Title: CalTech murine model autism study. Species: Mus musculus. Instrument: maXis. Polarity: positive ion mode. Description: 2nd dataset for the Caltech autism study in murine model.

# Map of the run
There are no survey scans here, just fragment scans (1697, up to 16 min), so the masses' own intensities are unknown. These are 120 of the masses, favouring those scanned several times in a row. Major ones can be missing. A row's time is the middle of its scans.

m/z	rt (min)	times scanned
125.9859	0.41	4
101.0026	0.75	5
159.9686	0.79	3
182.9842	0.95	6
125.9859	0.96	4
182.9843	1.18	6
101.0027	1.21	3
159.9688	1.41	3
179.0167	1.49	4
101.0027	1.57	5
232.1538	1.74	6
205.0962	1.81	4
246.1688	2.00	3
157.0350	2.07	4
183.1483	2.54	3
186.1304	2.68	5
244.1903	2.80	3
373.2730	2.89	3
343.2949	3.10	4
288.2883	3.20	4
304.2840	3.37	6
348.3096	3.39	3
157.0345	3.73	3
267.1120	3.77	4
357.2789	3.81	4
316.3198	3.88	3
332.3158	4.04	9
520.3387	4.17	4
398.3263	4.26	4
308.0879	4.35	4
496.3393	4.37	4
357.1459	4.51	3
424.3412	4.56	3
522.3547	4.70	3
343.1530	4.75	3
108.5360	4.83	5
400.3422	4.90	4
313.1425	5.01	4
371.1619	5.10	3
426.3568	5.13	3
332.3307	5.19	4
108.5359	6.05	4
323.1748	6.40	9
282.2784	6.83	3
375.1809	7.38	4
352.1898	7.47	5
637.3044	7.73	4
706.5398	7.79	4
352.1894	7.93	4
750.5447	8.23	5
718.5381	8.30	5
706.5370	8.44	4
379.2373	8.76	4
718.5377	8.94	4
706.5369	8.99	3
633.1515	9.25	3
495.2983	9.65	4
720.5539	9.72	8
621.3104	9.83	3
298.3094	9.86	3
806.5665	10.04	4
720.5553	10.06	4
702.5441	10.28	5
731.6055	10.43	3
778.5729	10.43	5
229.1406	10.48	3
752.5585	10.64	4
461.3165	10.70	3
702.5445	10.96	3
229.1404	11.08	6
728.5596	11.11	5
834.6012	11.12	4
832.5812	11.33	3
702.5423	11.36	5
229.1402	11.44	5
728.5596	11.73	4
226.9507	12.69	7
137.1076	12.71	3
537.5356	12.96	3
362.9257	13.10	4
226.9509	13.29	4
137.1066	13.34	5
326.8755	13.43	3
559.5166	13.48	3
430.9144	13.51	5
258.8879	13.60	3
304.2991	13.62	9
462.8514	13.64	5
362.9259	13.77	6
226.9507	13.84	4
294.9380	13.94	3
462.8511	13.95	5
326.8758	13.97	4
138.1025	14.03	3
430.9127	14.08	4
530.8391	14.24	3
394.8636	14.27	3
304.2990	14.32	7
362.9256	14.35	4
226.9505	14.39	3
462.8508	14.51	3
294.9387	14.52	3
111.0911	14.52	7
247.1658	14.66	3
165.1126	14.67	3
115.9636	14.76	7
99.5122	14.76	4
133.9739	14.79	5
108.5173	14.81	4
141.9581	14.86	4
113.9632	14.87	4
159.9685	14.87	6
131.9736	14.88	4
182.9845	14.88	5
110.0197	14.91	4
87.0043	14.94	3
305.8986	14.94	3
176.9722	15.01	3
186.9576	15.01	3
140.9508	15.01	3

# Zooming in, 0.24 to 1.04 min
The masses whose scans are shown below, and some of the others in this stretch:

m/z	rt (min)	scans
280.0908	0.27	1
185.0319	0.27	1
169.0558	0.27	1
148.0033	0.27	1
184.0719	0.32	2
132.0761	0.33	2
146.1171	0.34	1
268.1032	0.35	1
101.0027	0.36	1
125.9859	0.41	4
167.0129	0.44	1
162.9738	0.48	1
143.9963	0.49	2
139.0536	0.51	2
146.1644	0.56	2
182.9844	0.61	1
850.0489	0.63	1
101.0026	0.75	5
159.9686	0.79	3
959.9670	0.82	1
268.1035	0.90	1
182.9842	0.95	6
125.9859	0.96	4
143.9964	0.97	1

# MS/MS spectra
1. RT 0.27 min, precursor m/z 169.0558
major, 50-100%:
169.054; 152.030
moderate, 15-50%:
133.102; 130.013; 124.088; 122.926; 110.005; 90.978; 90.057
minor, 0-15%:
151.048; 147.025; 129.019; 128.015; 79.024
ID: Mass differences fit NH3 to 152.030. No confident formula. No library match.

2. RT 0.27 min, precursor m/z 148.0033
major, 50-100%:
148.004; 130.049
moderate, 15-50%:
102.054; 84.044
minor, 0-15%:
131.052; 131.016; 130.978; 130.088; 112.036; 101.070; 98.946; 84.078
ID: Best ion formula, uncertain: C2H7NNaO3S+.

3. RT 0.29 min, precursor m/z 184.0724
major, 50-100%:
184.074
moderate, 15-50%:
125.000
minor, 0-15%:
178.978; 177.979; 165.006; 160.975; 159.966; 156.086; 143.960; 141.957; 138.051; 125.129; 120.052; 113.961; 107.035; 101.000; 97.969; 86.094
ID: The ion is C5H15NO4P+. A better scan would help confirm this.

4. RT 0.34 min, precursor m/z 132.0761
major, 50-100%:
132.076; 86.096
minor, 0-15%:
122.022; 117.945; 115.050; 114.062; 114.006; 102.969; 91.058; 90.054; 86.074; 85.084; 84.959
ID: The ion is C4H10N3O2+.

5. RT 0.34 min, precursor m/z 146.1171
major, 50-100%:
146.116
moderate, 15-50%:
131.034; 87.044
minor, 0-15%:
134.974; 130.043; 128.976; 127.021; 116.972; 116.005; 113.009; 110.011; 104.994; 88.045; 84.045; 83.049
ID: Mass differences fit C3H9N to 87.044. No confident formula. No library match.

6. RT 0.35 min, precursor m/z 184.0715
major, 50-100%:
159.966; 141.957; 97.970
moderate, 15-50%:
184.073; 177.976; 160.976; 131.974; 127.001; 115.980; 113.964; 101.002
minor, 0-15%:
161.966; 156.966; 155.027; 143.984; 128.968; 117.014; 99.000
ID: The ion is C5H15NO4P+. A better scan would help confirm this. Much of the strong signal is not assigned to this ion.

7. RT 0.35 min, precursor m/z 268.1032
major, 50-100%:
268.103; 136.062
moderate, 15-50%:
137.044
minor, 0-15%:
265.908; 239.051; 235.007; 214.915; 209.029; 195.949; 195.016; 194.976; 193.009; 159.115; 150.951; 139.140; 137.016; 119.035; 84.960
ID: Ion C10H14N5O4+, likely [M+H]+ of C10H13N5O4; structure open.
Possible structures for C10H13N5O4 [M+H]+ (probability):
Adenosine, Nc1ncnc2c1ncn2C1OC(CO)C(O)C1O (0.24)
2-(6-aminopurin-9-yl)-5-methoxyoxolane-3,4-diol, COC1OC(n2cnc3c(N)ncnc32)C(O)C1O (0.15)
2-(hydroxymethyl)-5-(2-imino-1H-purin-9-yl)oxolane-3,4-diol, N=c1nc2c(c[nH]1)ncn2C1OC(CO)C(O)C1O (0.04)
none of these (0.57)
Peak assignments:
268.103 C10H14N5O4+ precursor
136.062 C5H6N5+

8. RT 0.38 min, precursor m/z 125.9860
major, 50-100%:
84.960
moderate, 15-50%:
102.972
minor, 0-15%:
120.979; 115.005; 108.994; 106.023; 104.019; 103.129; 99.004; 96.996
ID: Likely calcium adduct ion: CaC3H4NO2+.

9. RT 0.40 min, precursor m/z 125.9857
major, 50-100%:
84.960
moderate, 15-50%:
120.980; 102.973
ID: Likely calcium adduct ion: CaC3H4NO2+.

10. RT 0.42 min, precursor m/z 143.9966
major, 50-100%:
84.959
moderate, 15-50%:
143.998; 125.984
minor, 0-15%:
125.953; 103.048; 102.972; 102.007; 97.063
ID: Reads as inorganic or metal-containing ion.

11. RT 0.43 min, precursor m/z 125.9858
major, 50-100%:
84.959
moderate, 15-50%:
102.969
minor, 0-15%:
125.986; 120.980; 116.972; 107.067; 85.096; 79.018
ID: Likely calcium adduct ion: CaC3H4NO2+.

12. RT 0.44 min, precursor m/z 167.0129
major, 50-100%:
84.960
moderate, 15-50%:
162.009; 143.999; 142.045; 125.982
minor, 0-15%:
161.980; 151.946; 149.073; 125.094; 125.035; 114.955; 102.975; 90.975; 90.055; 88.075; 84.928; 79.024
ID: Likely manganese adduct ion: MnC6H10NO+.

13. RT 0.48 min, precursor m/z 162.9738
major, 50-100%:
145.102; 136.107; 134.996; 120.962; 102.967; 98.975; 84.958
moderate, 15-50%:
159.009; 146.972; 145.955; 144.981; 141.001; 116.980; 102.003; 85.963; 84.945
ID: Mass differences fit C2H2O to 120.962. No confident formula. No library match.

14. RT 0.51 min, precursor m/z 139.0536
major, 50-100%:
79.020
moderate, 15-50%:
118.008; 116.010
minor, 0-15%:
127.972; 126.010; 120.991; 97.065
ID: Best ion formula, uncertain: C3H11N2O2S+. A better scan would help confirm this. Much of the strong signal is not assigned to this ion.

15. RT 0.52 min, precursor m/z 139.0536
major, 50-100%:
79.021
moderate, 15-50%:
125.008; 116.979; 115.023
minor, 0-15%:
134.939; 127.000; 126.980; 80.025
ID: Ion C3H11N2O2S+, likely [M+H]+ of C3H10N2O2S; structure open. A better scan would help confirm this.
Peak assignments:
79.021 C2H7OS+ loss of CH4N2O

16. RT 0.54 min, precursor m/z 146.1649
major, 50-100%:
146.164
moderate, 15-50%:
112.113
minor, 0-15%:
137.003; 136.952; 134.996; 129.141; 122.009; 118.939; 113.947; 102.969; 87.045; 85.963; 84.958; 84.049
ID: Best ion formula, uncertain: C7H20N3+.

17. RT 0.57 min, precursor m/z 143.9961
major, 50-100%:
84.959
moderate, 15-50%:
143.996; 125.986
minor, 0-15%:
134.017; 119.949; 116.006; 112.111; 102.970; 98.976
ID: Reads as inorganic or metal-containing ion.

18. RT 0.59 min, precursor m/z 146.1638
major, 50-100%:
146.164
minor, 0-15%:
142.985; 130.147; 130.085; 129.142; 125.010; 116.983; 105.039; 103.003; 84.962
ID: Best ion formula, uncertain: C7H20N3+. A better scan would help confirm this.

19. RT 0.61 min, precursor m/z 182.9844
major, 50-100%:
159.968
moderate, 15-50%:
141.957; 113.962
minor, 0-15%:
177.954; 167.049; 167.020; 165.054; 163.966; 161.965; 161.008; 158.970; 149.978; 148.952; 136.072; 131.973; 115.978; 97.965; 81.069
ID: Reads as inorganic or metal-containing ion.

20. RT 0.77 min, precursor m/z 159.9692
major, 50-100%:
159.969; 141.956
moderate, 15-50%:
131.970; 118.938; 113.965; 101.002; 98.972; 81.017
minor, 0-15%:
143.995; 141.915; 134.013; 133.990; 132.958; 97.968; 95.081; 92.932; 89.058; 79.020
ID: Best ion formula, uncertain: C4H2NO4S+. A better scan would help confirm this.

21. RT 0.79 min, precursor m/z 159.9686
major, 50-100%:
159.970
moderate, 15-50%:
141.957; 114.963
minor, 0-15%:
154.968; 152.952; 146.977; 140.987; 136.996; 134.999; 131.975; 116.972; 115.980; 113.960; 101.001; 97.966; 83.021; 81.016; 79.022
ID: Best ion formula, uncertain: C4H2NO4S+. A better scan would help confirm this.

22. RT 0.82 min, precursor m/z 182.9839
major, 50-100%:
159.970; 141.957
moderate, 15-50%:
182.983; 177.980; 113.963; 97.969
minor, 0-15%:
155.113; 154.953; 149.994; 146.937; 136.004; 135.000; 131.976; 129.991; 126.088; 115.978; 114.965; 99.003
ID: Reads as inorganic or metal-containing ion.

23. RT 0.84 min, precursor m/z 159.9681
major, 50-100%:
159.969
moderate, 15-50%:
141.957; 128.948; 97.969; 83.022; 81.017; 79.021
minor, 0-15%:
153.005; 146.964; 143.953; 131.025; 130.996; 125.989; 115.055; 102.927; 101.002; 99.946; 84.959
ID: Reads as inorganic or metal-containing ion. A better scan would help confirm this.

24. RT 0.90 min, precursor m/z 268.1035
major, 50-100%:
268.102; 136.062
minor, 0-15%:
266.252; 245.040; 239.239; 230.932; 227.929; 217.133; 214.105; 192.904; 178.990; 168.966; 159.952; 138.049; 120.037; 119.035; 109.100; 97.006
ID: Tentatively Adenosine, Nc1ncnc2c1ncn2C1OC(CO)C(O)C1O or a related isomer (C10H13N5O4, [M+H]+). A better scan would help confirm this.
Possible structures for C10H13N5O4 [M+H]+ (probability):
Adenosine, Nc1ncnc2c1ncn2C1OC(CO)C(O)C1O (0.20)
2-(6-aminopurin-9-yl)-5-methoxyoxolane-3,4-diol, COC1OC(n2cnc3c(N)ncnc32)C(O)C1O (0.12)
none of these (0.68)
Peak assignments:
268.102 C10H14N5O4+ precursor
136.062 C5H6N5+

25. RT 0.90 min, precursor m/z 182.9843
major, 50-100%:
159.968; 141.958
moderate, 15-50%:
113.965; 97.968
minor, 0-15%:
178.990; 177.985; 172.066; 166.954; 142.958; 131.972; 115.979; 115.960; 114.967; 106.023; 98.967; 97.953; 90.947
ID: Reads as inorganic or metal-containing ion.

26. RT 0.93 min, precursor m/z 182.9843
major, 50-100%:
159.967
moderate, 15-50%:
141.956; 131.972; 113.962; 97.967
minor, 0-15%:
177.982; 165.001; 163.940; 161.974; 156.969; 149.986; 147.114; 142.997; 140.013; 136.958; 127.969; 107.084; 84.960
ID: Reads as inorganic or metal-containing ion.

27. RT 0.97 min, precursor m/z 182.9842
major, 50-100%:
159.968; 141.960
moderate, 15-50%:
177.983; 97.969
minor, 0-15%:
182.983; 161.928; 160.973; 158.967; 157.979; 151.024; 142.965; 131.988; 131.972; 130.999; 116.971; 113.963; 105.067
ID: Reads as inorganic or metal-containing ion.

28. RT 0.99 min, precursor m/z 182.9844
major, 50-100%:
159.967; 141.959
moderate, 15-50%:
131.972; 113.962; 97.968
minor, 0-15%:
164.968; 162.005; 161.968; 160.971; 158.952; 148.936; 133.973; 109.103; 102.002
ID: Reads as inorganic or metal-containing ion.

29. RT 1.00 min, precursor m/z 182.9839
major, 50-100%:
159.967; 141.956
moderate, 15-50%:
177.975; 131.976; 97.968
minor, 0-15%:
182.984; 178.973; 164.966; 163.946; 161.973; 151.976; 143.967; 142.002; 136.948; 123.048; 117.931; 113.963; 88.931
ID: Reads as inorganic or metal-containing ion.

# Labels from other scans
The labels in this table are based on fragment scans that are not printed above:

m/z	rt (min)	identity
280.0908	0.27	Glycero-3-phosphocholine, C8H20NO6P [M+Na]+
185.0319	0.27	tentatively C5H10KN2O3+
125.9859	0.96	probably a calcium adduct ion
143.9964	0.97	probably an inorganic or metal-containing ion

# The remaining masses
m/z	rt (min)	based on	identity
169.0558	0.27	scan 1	unknown
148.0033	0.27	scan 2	tentatively C2H7NNaO3S+
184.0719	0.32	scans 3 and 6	probably C5H15NO4P+
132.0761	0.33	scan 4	probably C4H10N3O2+
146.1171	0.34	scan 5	unknown
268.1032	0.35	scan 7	probably C10H13N5O4 [M+H]+
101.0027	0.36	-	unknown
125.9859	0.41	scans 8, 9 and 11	probably a calcium adduct ion
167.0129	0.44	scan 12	probably a manganese adduct ion
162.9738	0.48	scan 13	unknown
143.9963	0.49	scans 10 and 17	probably an inorganic or metal-containing ion
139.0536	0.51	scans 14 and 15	probably C3H10N2O2S [M+H]+
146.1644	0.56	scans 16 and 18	tentatively C7H20N3+
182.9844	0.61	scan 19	probably an inorganic or metal-containing ion
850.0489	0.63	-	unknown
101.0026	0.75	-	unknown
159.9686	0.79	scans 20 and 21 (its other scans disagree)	tentatively C4H2NO4S+
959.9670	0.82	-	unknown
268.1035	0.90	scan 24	tentatively Adenosine or an isomer, C10H13N5O4 [M+H]+
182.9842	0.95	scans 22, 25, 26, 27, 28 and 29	probably an inorganic or metal-containing ion